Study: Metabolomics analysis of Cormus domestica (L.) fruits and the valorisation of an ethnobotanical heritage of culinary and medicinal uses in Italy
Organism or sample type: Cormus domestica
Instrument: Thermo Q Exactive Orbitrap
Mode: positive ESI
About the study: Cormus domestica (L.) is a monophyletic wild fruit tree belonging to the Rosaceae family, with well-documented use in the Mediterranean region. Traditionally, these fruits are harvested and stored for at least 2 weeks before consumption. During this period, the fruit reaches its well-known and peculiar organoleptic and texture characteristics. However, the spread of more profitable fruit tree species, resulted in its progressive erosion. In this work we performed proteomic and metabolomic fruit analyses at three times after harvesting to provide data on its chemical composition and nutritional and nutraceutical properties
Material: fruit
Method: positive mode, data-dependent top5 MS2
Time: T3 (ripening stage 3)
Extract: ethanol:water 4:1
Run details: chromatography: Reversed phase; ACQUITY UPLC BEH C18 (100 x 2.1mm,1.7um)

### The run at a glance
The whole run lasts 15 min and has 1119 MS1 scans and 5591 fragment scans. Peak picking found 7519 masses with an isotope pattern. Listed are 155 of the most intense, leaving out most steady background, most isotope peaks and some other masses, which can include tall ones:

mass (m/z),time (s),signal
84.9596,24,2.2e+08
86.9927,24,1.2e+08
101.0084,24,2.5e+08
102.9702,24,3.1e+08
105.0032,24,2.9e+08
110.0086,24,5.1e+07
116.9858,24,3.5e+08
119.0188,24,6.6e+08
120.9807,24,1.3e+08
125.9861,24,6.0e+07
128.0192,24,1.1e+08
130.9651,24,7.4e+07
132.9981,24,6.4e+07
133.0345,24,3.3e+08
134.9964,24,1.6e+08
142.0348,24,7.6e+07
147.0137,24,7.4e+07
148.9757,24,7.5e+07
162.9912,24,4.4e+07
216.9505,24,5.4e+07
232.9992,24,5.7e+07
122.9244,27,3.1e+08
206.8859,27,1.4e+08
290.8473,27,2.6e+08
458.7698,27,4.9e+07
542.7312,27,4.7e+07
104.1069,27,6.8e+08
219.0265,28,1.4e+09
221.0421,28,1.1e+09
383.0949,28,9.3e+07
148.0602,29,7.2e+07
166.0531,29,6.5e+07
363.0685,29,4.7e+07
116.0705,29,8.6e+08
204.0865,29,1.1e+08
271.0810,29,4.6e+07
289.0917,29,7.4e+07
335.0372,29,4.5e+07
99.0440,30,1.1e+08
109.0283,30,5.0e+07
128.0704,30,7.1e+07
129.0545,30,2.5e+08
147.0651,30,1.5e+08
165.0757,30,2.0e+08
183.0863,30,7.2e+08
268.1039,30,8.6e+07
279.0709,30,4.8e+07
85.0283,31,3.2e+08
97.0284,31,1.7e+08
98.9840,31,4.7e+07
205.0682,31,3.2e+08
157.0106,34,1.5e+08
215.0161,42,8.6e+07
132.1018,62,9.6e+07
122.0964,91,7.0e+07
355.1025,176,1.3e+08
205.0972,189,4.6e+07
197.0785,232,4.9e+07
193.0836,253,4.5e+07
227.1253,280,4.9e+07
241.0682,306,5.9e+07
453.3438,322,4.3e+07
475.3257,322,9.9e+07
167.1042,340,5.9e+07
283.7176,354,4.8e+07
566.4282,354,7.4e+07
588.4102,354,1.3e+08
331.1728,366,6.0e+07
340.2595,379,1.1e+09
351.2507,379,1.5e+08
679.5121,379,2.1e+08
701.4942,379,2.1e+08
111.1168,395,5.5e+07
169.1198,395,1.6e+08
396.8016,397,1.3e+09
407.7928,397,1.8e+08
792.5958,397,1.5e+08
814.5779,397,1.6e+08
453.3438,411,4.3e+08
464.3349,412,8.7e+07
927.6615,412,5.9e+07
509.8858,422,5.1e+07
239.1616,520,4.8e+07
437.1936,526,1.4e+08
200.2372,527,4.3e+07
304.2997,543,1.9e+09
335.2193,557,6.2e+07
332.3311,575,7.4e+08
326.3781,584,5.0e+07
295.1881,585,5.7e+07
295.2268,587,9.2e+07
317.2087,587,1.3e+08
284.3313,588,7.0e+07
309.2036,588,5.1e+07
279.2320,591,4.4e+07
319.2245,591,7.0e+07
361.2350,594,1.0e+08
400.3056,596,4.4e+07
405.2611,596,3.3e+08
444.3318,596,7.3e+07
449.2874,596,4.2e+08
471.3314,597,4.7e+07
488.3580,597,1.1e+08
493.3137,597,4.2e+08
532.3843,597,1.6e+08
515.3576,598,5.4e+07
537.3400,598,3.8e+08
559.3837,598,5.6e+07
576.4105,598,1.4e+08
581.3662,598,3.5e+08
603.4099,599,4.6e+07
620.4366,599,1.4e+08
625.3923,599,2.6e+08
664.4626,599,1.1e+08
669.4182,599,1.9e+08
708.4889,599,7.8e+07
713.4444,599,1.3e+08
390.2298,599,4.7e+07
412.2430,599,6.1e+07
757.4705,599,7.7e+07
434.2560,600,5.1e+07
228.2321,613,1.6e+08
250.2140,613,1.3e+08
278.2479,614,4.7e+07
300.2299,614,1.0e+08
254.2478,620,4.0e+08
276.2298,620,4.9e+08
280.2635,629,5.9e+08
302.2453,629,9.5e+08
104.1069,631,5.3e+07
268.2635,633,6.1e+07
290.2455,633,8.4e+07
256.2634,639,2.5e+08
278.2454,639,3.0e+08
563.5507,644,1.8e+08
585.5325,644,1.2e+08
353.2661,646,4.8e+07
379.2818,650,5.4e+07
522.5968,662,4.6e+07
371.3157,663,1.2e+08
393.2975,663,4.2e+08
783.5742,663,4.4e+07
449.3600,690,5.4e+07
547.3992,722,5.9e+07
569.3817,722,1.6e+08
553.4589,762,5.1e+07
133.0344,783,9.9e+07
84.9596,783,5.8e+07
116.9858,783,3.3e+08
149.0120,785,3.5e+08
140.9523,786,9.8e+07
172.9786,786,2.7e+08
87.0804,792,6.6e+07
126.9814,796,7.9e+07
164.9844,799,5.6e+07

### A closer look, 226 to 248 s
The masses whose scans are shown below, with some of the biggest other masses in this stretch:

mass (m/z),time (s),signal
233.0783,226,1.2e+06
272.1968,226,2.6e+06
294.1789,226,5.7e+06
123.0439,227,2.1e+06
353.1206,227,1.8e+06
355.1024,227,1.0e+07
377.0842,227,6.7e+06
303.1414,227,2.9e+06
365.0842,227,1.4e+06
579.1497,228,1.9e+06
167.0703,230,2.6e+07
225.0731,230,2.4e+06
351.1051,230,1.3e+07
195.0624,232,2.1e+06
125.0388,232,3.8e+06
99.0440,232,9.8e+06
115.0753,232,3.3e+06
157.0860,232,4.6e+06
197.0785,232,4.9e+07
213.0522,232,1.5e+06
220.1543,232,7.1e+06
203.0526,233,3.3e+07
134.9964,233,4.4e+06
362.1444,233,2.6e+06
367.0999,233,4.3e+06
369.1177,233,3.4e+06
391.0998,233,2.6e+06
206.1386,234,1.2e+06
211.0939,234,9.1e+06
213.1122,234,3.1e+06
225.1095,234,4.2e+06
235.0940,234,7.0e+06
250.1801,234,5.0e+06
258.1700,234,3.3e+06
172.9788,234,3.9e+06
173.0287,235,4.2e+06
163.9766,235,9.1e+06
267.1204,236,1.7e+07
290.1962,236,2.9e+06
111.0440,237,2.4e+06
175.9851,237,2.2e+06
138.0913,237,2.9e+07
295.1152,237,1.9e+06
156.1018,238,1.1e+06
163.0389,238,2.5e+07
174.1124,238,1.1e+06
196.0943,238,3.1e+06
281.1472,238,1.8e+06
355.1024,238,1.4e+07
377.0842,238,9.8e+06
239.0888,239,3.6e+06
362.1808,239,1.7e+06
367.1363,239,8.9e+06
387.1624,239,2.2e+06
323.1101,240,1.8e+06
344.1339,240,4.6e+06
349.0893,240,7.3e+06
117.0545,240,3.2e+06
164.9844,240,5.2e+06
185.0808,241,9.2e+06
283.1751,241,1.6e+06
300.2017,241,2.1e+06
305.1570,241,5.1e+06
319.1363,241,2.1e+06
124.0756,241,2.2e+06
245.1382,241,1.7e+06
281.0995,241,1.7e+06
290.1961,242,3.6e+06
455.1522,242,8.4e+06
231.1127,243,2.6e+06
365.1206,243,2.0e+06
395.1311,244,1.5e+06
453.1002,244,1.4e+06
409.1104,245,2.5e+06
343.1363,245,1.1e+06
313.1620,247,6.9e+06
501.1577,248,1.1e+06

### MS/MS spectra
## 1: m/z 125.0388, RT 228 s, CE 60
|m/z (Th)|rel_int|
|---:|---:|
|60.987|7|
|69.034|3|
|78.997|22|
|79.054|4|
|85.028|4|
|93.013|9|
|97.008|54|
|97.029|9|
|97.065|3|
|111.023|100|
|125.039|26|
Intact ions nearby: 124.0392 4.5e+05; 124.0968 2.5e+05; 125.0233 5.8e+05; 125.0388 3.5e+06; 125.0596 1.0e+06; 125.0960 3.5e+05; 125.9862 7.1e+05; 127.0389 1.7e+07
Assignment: Likely aluminium adduct ion: AlC2H10O4+. Confidence 0.86.

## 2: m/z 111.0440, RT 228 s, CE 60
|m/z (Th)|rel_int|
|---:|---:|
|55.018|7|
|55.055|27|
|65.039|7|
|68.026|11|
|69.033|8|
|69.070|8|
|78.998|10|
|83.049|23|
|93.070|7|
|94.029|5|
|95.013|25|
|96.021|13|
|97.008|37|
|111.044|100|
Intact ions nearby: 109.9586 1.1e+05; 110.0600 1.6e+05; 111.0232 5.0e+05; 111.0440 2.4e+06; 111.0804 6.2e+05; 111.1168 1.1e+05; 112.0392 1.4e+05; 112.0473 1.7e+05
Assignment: Ion C6H7O2+, likely [M+H]+ of C6H6O2; structure open. Confidence 0.85.
Peaks:
55.018: C3H3O+ (C3H4O lost)
55.055: C4H7+ (C2O2 lost)
65.039: C5H5+ (CH2O2 lost)
69.033: C4H5O+ (C2H2O lost)
83.049: C5H7O+ (CO lost)
95.013: C5H3O2+ (CH4 lost)
96.021: C5H4O2+•
111.044: precursor
Structure candidates for C6H6O2 [M+H]+, most likely first:
6% 2-Acetylfuran, CC(=O)c1ccco1
6% Hydroquinone, Oc1ccc(O)cc1
6% Resorcinol, Oc1cccc(O)c1
4% Catechol, Oc1ccccc1O
78% not listed

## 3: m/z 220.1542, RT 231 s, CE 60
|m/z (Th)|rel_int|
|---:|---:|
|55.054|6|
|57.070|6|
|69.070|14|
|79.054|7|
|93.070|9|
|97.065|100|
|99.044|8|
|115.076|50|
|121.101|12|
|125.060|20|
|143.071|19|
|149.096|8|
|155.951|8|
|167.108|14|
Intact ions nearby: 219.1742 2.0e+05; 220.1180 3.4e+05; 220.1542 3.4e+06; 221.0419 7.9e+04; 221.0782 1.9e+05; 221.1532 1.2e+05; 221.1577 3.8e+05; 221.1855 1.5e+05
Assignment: Ion formula C10H22NO4+; adduct and structure open. Confidence 1.00.
Peaks:
55.054: C4H7+ (C6H15NO4 lost)
57.070: C4H9+ (C6H13NO4 lost)
69.070: C5H9+ (C5H13NO4 lost)
79.054: C6H7+
93.070: C7H9+
97.065: C6H9O+
99.044: C5H7O2+
115.076: C6H11O2+ (C4H11NO2 lost)
121.101: C9H13+
125.060: C7H9O2+
143.071: C7H11O3+
149.096: C10H13O+
167.108: C10H15O2+ (2 H2O + NH3 lost)

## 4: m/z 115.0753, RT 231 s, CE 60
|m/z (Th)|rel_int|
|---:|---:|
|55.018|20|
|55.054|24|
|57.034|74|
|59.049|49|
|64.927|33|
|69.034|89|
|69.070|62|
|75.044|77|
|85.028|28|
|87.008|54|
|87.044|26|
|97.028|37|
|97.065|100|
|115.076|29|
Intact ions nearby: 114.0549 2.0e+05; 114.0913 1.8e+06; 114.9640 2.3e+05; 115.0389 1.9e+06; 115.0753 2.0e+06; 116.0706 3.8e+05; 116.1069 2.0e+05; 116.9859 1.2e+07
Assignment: Ion formula C6H11O2+; adduct and structure open. Confidence 1.00.
Peaks:
55.018: C3H3O+ (C3H8O lost)
55.054: C4H7+ (C2H4O2 lost)
57.034: C3H5O+ (C3H6O lost)
59.049: C3H7O+ (C3H4O lost)
69.034: C4H5O+ (C2H6O lost)
69.070: C5H9+ (CH2O2 lost)
75.044: C3H7O2+ (C3H4 lost)
85.028: C4H5O2+ (C2H6 lost)
87.044: C4H7O2+ (C2H4 lost)
97.065: C6H9O+ (H2O lost)
115.076: precursor

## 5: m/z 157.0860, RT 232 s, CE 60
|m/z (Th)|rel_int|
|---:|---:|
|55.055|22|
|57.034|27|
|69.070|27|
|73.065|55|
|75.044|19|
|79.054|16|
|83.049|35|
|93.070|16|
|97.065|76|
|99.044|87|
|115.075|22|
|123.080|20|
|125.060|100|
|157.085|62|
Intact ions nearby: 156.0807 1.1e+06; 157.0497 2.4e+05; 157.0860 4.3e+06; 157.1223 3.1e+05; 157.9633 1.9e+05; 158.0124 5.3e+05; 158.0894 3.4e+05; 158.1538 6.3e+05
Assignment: Ion formula C8H13O3+; adduct and structure open. Confidence 1.00.
Peaks:
55.055: C4H7+ (C4H6O3 lost)
57.034: C3H5O+ (C5H8O2 lost)
69.070: C5H9+ (C3H4O3 lost)
73.065: C4H9O+ (C4H4O2 lost)
75.044: C3H7O2+ (C5H6O lost)
79.054: C6H7+ (C2H6O3 lost)
83.049: C5H7O+ (C3H6O2 lost)
93.070: C7H9+ (CH2O2 + H2O lost)
97.065: C6H9O+ (C2H4O2 lost)
99.044: C5H7O2+ (C3H6O lost)
115.075: C6H11O2+ (C2H2O lost)
125.060: C7H9O2+ (CH4O lost)
157.085: precursor

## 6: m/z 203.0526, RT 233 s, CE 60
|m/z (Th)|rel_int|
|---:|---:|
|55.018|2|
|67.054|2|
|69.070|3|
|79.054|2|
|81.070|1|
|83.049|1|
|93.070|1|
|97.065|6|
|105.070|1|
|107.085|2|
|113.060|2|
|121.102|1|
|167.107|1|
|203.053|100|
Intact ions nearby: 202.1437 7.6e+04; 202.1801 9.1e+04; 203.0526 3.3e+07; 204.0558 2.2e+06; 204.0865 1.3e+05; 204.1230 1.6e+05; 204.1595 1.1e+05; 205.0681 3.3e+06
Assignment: Best ion formula, uncertain: C6H12NaO6+. Another ion of the same compound would help confirm this. Confidence 0.73.
Peaks:
55.018: C3H3O+
67.054: C5H7+
83.049: C5H7O+
203.053: precursor

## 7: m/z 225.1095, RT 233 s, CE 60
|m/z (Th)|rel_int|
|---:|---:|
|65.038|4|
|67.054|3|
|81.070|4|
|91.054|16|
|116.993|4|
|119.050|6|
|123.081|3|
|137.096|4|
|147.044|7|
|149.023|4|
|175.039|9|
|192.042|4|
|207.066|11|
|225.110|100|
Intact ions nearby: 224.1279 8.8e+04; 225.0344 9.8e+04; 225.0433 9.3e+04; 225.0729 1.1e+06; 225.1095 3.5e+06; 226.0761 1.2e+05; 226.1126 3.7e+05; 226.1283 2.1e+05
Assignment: Ion C10H18NaO4+, likely [M+Na]+ of C10H18O4; structure open. This scan alone may not settle the call. Confidence 0.88.
Peaks:
65.038: C5H5+
67.054: C5H7+ (C5H11NaO4 lost)
81.070: C6H9+ (C4H9NaO4 lost)
91.054: C7H7+
119.050: C8H7O+
123.081: C8H11O+
137.096: C9H13O+
225.110: precursor
Structure candidates for C10H18O4 [M+Na]+, most likely first:
21% Sebacic acid, O=C(O)CCCCCCCCC(=O)O
79% not listed

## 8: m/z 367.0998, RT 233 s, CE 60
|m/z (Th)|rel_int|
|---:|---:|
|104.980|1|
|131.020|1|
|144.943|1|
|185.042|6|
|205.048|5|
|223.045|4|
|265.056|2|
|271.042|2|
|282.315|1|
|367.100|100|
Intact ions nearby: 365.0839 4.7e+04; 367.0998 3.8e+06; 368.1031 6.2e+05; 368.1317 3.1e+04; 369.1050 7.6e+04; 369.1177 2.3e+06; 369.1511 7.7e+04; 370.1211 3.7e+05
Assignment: Ion C15H20NaO9+, likely [M+Na]+ of C15H20O9; structure open. Confidence 0.95.
Peaks:
185.042: C6H10NaO5+ (C9H10O4 lost)
205.048: C9H10NaO4+ (C6H10O5 lost)
223.045: C7H11O8+ (C8H9NaO lost)
265.056: C9H13O9+ (C6H7Na lost)
271.042: C9H12NaO8+ (C6H8O lost)
367.100: precursor

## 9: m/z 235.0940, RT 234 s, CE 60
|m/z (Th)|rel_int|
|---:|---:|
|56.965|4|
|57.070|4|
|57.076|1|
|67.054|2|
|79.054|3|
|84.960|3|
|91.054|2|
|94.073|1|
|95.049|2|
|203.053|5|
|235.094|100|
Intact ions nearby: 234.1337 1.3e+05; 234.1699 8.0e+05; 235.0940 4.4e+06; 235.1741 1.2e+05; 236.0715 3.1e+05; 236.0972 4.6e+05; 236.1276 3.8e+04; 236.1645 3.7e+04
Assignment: Ion C11H16NaO4+, likely [M+Na]+ of C11H16O4; structure open.

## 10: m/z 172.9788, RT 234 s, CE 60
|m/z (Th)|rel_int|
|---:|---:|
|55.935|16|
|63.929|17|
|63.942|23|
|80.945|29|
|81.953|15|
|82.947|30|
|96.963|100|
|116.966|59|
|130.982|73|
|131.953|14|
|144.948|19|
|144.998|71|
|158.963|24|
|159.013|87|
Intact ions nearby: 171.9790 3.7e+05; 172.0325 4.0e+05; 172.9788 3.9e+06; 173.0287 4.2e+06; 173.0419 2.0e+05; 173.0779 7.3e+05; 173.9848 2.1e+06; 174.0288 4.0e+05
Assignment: Likely inorganic or metal-containing ion. Confidence 0.80. The spectrum may be mixed.

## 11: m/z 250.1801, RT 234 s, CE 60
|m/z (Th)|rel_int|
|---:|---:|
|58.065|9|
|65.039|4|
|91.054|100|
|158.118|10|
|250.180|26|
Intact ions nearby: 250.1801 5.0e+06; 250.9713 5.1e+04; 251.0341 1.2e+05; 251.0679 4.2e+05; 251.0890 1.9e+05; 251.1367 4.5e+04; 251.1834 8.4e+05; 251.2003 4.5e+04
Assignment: Ion C15H24NO2+, likely [M]+ of C15H24NO2; structure open. Confidence 0.91. Class: Benzene and substituted derivatives.
Peaks:
58.065: C3H8N+ (C12H16O2 lost)
65.039: C5H5+ (C10H19NO2 lost)
91.054: C7H7+ (C8H17NO2 lost)
158.118: C8H16NO2+ (C7H8 lost)
250.180: precursor
Structure candidates for C15H24NO2 [M]+, most likely first:
23% C[N+](C)(CCCCCC(=O)O)Cc1ccccc1 (in silico)
77% not listed

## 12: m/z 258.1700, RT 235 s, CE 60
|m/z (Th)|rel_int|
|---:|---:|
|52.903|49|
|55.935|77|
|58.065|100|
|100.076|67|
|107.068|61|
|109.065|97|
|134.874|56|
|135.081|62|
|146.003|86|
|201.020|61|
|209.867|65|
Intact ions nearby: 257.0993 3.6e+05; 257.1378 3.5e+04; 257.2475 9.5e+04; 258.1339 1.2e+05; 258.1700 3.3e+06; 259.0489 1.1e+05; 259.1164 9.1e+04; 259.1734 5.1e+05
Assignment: Best ion formula, uncertain: C13H24NO4+. This scan alone may not settle the call. Some main peaks are unassigned, so the spectrum may be mixed.

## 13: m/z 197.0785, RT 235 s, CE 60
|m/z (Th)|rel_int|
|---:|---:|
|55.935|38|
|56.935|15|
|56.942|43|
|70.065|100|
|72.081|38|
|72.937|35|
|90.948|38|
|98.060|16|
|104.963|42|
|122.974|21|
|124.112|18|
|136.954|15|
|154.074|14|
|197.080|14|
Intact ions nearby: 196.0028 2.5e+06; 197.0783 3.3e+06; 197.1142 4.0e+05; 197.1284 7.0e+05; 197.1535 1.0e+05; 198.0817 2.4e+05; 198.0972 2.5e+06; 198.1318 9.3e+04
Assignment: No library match. No confident formula.

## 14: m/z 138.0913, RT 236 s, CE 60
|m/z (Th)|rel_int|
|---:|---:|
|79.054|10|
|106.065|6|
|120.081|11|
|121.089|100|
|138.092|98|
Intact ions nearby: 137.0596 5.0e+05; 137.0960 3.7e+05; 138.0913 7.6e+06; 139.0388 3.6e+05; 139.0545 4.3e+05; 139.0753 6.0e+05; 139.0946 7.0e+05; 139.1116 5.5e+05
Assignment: Ion formula C8H12NO+; adduct and structure open. Confidence 1.00.
Peaks:
79.054: C6H7+ (C2H5NO lost)
106.065: C7H8N+ (CH4O lost)
120.081: C8H10N+ (H2O lost)
121.089: C8H11N+•
138.092: precursor
Structure candidates, most likely first:
17% 2,4,6-Trimethylpyridine 1-oxide, Cc1cc(C)[n+]([O-])c(C)c1 as [M+H]+
6% 1-hydroxy-2,3,6-trimethylpyridin-1-ium, Cc1ccc(C)[n+](O)c1C as [M]+
77% not listed

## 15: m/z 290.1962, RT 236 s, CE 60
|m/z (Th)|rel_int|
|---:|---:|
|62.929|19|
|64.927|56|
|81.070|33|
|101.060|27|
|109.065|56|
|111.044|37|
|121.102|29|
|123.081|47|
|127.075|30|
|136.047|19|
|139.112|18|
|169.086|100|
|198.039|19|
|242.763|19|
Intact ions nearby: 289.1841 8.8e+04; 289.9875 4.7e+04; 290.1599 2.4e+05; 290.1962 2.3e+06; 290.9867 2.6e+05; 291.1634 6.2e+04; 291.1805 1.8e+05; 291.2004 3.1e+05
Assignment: Ion C14H28NO5+, likely [M+NH4]+ of C14H24O5; structure open. Confidence 0.70.
Peaks:
81.070: C6H9+
101.060: C5H9O2+ (C9H19NO3 lost)
109.065: C7H9O+
111.044: C6H7O2+
121.102: C9H13+
123.081: C8H11O+
127.075: C7H11O2+ (C7H17NO3 lost)
139.112: C9H15O+ (C5H13NO4 lost)

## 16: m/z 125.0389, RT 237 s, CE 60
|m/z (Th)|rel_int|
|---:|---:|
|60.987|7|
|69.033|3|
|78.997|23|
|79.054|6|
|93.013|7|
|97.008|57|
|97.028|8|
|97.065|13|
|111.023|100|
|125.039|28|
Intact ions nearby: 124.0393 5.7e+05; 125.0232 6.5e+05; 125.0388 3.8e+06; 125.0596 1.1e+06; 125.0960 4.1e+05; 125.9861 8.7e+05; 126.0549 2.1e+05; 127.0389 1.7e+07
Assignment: Likely aluminium adduct ion: AlC2H10O4+. Confidence 0.86.

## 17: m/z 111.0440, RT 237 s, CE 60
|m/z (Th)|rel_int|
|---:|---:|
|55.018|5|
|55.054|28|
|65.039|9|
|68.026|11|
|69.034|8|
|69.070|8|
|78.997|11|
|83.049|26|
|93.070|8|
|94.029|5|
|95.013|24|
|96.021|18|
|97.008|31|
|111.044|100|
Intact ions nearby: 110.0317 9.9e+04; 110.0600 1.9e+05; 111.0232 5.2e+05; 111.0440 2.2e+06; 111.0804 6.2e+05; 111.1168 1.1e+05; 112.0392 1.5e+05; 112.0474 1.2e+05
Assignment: Ion C6H7O2+, likely [M+H]+ of C6H6O2; structure open. Confidence 0.85.
Peaks:
55.018: C3H3O+ (C3H4O lost)
55.054: C4H7+ (C2O2 lost)
65.039: C5H5+ (CH2O2 lost)
69.034: C4H5O+ (C2H2O lost)
83.049: C5H7O+ (CO lost)
95.013: C5H3O2+ (CH4 lost)
96.021: C5H4O2+•
111.044: precursor
Structure candidates for C6H6O2 [M+H]+, most likely first:
6% 2-Acetylfuran, CC(=O)c1ccco1
6% Hydroquinone, Oc1ccc(O)cc1
6% Resorcinol, Oc1cccc(O)c1
4% Catechol, Oc1ccccc1O
78% not listed

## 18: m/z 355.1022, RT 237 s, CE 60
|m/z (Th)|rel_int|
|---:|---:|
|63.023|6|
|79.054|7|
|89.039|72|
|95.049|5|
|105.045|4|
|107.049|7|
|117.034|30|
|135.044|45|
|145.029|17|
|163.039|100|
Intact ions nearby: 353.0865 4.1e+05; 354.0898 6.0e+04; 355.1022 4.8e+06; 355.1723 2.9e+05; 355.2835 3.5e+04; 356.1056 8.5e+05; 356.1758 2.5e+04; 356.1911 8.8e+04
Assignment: C16H18O9, seen as [M+H]+. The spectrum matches Chlorogenic Acid, O=C(C=Cc1ccc(O)c(O)c1)OC1CC(O)(C(=O)O)CC(O)C1O (MSI level 2). The isomer Cryptochlorogenic acid (O=C(C=Cc1ccc(O)c(O)c1)OC1C(O)CC(O)(C(=O)O)CC1O) fits about as well. Class: Organic oxygen compounds / Organooxygen compounds.
Peaks:
63.023: C5H3+
79.054: C6H7+
89.039: C7H5+
95.049: C6H7O+
107.049: C7H7O+
117.034: C8H5O+
135.044: C8H7O2+
145.029: C9H5O2+
163.039: C9H7O3+ (C7H12O6 lost)

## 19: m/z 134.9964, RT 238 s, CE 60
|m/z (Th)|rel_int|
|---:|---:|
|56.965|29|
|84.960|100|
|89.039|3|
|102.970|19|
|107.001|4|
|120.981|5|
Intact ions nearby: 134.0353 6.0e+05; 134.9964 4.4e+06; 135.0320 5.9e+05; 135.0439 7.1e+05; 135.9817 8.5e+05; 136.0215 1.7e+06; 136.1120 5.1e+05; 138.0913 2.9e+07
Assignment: Likely calcium adduct ion: CaC2H7O4+. Confidence 0.78.

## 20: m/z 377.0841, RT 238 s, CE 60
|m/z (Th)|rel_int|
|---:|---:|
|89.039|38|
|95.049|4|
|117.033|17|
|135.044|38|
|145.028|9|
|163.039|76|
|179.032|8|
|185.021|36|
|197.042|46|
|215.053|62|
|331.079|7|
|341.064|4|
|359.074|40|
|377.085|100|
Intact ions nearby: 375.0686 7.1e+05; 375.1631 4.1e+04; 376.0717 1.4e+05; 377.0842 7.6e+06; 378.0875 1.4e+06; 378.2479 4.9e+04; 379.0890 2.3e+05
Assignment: Elutes with scan 18, and the two masses fit one molecule, C16H18O9, as [M+H]+ there and [M+Na]+ here. Level 3: C16H18O9 | [M+Na]+ | Chlorogenic Acid or isomer | O=C(C=Cc1ccc(O)c(O)c1)OC1CC(O)(C(=O)O)CC(O)C1O. (Organooxygen compounds).
Peaks:
163.039: C9H7O3+
179.032: C7H8NaO4+ (C9H10O5 lost)
185.021: C9H6NaO3+ (C7H12O6 lost)
197.042: C7H10NaO5+ (C9H8O4 lost)
215.053: C7H12NaO6+ (C9H6O3 lost)
359.074: C16H16NaO8+ (H2O lost)
377.085: precursor

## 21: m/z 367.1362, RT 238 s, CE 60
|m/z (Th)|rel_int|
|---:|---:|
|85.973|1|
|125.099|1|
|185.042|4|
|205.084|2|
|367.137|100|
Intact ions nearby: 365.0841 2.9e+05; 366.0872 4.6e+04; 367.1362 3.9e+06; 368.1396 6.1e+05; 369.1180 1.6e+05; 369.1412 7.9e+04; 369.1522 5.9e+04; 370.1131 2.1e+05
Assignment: Ion formula C16H24NaO8+; adduct and structure open. Confidence 0.97.
Peaks:
185.042: C6H10NaO5+ (C10H14O3 lost)
205.084: C10H14NaO3+ (C6H10O5 lost)
367.137: precursor

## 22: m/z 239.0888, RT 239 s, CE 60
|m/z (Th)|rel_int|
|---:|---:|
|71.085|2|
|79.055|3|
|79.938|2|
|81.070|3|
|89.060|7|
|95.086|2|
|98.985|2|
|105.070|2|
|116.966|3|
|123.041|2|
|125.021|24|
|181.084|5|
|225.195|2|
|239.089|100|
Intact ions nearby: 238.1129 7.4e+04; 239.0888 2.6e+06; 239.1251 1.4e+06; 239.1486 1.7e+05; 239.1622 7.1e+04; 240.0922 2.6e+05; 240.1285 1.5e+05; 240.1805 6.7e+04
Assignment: Ion C10H16NaO5+, likely [M+Na]+ of C10H16O5; structure open. Confidence 0.81.
Peaks:
71.085: C5H11+ (C5H5NaO5 lost)
79.055: C6H7+ (C4H9NaO5 lost)
81.070: C6H9+ (C4H7NaO5 lost)
89.060: C4H9O2+ (C6H7NaO3 lost)
95.086: C7H11+ (C3H5NaO5 lost)
105.070: C8H9+
123.041: C5H8NaO2+ (C5H8O3 lost)
125.021: C4H6NaO3+ (C6H10O2 lost)
181.084: C8H14NaO3+ (C2H2O2 lost)
239.089: precursor

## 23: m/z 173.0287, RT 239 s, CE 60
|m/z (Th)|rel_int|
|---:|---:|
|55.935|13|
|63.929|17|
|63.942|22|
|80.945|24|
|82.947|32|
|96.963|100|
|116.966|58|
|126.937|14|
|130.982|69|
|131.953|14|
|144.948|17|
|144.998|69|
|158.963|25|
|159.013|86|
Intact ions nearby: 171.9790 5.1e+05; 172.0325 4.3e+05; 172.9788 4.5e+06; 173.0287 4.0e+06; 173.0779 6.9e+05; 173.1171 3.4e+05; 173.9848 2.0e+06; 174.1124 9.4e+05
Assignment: Likely inorganic or metal-containing ion. Confidence 0.80. The spectrum may be mixed.

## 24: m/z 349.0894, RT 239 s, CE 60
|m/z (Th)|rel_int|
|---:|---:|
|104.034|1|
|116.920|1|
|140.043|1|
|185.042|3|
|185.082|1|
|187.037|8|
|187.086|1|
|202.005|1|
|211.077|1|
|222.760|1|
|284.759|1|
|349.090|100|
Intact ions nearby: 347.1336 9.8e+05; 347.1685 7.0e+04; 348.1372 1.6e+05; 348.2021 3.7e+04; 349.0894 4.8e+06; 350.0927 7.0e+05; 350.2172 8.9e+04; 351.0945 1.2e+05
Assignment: Tentatively O=C(O)C=Cc1ccccc1OC1OC(CO)C(O)C(O)C1O or a related isomer (C15H18O8, [M+Na]+). Confidence 0.53.
Peaks:
185.042: C6H10NaO5+ (C9H8O3 lost)
185.082: C9H13O4+ (C6H5NaO4 lost)
187.037: C9H8NaO3+ (C6H10O5 lost)
349.090: precursor
Structure candidates for C15H18O8 [M+Na]+, most likely first:
33% O=C(O)C=Cc1ccccc1OC1OC(CO)C(O)C(O)C1O
4% Coumaroyl Hexoside, O=C(C=Cc1ccc(O)cc1)OC1OC(CO)C(O)C(O)C1O
63% not listed

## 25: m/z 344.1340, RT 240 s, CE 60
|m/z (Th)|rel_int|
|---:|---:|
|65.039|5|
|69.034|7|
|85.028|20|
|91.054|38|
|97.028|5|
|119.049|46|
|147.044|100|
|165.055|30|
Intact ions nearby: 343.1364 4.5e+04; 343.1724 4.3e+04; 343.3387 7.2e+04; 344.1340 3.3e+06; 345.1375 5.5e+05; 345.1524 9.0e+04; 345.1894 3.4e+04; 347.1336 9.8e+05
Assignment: Appears at about the same time as scan 24, and together they fit one molecule, C15H18O8, as [M+Na]+ there and [M+NH4]+ here. So this ion is probably C15H22NO8+.
Peaks:
65.039: C5H5+
69.034: C4H5O+
85.028: C4H5O2+
91.054: C7H7+
97.028: C5H5O2+
119.049: C8H7O+
147.044: C9H7O2+ (C6H15NO6 lost)
165.055: C9H9O3+ (C6H13NO5 lost)

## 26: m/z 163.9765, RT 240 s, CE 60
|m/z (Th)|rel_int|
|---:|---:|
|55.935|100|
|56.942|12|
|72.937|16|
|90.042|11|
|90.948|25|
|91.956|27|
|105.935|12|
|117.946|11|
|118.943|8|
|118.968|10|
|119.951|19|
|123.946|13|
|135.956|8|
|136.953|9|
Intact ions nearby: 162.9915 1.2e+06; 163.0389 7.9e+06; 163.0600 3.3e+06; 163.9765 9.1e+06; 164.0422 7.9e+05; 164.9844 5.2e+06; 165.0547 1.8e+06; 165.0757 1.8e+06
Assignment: Likely inorganic or metal-containing ion. Confidence 0.80.

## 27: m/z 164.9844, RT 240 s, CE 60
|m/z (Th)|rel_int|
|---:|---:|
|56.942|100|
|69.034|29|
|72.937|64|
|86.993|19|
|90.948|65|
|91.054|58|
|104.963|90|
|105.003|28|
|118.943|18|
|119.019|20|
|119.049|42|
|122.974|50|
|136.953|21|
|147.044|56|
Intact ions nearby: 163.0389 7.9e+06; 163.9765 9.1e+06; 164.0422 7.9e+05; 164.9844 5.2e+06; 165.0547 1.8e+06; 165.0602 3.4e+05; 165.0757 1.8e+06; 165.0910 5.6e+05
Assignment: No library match. No confident formula. Precursor loses C2H2O to 122.974, C2H4O2 to 104.963. Small ions: 69.034 C4H5O+. The spectrum may be mixed.

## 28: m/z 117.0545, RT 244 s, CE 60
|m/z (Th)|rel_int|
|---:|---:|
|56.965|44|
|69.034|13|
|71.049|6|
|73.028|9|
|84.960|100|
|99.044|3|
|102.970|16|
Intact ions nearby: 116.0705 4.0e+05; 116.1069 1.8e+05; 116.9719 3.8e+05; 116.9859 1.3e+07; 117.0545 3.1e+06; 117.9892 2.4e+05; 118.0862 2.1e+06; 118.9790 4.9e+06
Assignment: Ion C5H9O3+, likely [M+H]+ of C5H8O3; structure open. Some main peaks are unassigned, so the spectrum may be mixed. The spectrum may be mixed.

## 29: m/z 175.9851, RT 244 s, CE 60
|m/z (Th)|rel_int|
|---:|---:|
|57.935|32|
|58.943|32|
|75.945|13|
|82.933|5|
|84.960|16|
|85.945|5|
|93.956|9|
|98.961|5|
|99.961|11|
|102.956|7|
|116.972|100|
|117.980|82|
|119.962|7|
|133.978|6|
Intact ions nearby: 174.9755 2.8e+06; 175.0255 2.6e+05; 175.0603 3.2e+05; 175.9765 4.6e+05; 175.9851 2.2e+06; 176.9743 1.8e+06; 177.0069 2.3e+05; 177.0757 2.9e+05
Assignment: Likely inorganic or metal-containing ion. Confidence 0.80.

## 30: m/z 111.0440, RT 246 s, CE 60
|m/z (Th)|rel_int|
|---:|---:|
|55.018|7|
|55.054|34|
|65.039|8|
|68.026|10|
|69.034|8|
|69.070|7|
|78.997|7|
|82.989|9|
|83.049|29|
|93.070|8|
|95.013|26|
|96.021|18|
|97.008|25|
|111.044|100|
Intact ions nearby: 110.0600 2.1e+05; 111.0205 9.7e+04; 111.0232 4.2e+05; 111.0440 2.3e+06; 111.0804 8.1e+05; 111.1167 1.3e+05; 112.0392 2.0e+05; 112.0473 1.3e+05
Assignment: Ion C6H7O2+, likely [M+H]+ of C6H6O2; structure open. Confidence 0.84.
Peaks:
55.018: C3H3O+ (C3H4O lost)
55.054: C4H7+ (C2O2 lost)
65.039: C5H5+ (CH2O2 lost)
69.034: C4H5O+ (C2H2O lost)
83.049: C5H7O+ (CO lost)
95.013: C5H3O2+ (CH4 lost)
96.021: C5H4O2+•
111.044: precursor
Structure candidates for C6H6O2 [M+H]+, most likely first:
6% 2-Acetylfuran, CC(=O)c1ccco1
6% Hydroquinone, Oc1ccc(O)cc1
6% Resorcinol, Oc1cccc(O)c1
4% Catechol, Oc1ccccc1O
78% not listed

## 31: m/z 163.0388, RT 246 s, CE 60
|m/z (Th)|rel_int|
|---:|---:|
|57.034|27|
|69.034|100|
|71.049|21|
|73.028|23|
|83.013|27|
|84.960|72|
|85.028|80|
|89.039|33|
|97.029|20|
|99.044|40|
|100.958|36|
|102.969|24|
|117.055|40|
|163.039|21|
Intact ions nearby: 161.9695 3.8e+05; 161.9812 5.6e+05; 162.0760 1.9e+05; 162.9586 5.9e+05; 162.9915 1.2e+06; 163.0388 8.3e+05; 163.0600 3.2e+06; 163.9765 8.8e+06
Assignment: Ion formula C9H7O3+; adduct and structure open. The spectrum may be mixed.

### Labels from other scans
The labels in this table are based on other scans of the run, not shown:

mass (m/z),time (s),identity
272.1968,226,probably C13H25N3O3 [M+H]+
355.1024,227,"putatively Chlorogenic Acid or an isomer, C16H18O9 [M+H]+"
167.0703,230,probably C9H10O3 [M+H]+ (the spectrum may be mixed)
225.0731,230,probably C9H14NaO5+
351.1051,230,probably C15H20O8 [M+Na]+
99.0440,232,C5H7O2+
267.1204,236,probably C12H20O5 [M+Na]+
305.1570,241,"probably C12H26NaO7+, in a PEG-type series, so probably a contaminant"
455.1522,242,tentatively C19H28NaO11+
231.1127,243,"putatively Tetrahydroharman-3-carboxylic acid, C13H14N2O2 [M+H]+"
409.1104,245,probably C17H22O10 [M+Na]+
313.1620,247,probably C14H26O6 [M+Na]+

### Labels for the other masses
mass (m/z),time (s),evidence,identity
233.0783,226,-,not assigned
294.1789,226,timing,probably [M+Na]+ of the molecule that gives 272.1968 (C13H25N3O3)
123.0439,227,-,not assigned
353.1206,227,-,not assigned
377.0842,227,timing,probably [M+Na]+ of the molecule that gives 355.1024 (putatively Chlorogenic Acid or an isomer)
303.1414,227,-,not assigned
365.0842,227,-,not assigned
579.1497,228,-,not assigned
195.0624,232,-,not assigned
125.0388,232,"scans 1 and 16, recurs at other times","probably an aluminium adduct ion (perhaps background, or a peak's tail)"
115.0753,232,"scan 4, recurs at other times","C6H11O2+ (perhaps background, or a peak's tail)"
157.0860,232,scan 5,C8H13O3+
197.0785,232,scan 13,not assigned
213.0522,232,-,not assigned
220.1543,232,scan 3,C10H22NO4+
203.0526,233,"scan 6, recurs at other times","tentatively C6H12NaO6+ (perhaps background, or a peak's tail)"
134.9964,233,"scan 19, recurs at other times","probably a calcium adduct ion (perhaps background, or a peak's tail)"
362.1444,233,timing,probably [M+NH4]+ of the molecule that gives 367.0999 (C15H20O9)
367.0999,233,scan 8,probably C15H20O9 [M+Na]+
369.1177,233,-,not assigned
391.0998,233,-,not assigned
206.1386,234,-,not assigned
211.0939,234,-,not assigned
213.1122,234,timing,probably [M+H]+ of the molecule that gives 235.0940 (C11H16O4)
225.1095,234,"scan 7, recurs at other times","probably C10H18O4 [M+Na]+ (perhaps background, or a peak's tail)"
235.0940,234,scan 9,probably C11H16O4 [M+Na]+
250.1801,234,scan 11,probably C15H24NO2 [M]+
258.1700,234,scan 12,tentatively C13H24NO4+ (the spectrum may be mixed)
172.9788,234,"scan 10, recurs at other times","probably an inorganic or metal-containing ion (perhaps background, or a peak's tail)"
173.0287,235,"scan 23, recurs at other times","probably an inorganic or metal-containing ion (perhaps background, or a peak's tail)"
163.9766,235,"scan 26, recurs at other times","probably an inorganic or metal-containing ion (perhaps background, or a peak's tail)"
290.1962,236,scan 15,probably C14H24O5 [M+NH4]+
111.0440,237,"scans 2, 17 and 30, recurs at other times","probably C6H6O2 [M+H]+ (perhaps background, or a peak's tail)"
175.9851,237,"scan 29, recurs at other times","probably an inorganic or metal-containing ion (perhaps background, or a peak's tail)"
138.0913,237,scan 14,C8H12NO+
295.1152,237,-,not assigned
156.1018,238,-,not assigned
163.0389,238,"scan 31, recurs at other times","probably C9H7O3+ (the spectrum may be mixed) (perhaps background, or a peak's tail)"
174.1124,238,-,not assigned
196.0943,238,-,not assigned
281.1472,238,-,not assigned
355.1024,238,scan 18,"putatively Chlorogenic Acid or an isomer, C16H18O9 [M+H]+"
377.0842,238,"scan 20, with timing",probably [M+Na]+ of the molecule that gives 355.1024 (putatively Chlorogenic Acid or an isomer)
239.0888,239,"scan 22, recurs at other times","probably C10H16O5 [M+Na]+ (perhaps background, or a peak's tail)"
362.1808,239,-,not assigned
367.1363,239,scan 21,C16H24NaO8+
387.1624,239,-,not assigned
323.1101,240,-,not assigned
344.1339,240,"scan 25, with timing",probably [M+NH4]+ of the molecule that gives 349.0893 (tentatively O=C(O)C=Cc1ccccc1OC1OC(CO)C(O)C(O)C1O or an isomer)
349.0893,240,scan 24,"tentatively O=C(O)C=Cc1ccccc1OC1OC(CO)C(O)C(O)C1O or an isomer, C15H18O8 [M+Na]+"
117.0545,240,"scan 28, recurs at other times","probably C5H8O3 [M+H]+ (the spectrum may be mixed) (perhaps background, or a peak's tail)"
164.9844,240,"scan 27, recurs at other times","not assigned (perhaps background, or a peak's tail)"
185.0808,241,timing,probably an in-source fragment of the molecule that gives 349.0893 (tentatively O=C(O)C=Cc1ccccc1OC1OC(CO)C(O)C(O)C1O or an isomer)
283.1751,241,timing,"probably [M+H]+ of the molecule that gives 305.1570 (C12H26O7), in a PEG-type series, so probably a contaminant"
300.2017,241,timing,"probably [M+NH4]+ of the molecule that gives 305.1570 (C12H26O7), in a PEG-type series, so probably a contaminant"
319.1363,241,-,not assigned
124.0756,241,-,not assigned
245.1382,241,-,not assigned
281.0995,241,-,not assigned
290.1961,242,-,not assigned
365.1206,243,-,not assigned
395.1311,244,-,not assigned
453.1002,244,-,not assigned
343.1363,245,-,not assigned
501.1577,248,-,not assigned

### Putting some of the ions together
- At 226 s, 2 masses probably come from one molecule, C13H25N3O3: 272.1968 [M+H]+ and 294.1789 [M+Na]+.
- At 227 s, 2 masses probably come from one molecule, putatively Chlorogenic Acid or an isomer (C16H18O9): 355.1024 [M+H]+ and 377.0842 [M+Na]+.
- At 233 s, 2 masses probably come from one molecule, C15H20O9: 367.0999 [M+Na]+ and 362.1444 [M+NH4]+.
- At 234 s, 2 masses probably come from one molecule, C11H16O4: 235.0940 [M+Na]+ and 213.1122 [M+H]+.
- At 238 s, 2 masses probably come from one molecule, putatively Chlorogenic Acid or an isomer (C16H18O9): 355.1024 [M+H]+ and 377.0842 [M+Na]+.
- At 240 s, 3 masses probably come from one molecule, tentatively O=C(O)C=Cc1ccccc1OC1OC(CO)C(O)C(O)C1O or an isomer (C15H18O8): 349.0893 [M+Na]+, 344.1339 [M+NH4]+ and 185.0808 fragment.
- At 241 s, 3 masses probably come from one molecule, C12H26O7, in a PEG-type series, so probably a contaminant: 305.1570 [M+Na]+, 283.1751 [M+H]+ and 300.2017 [M+NH4]+.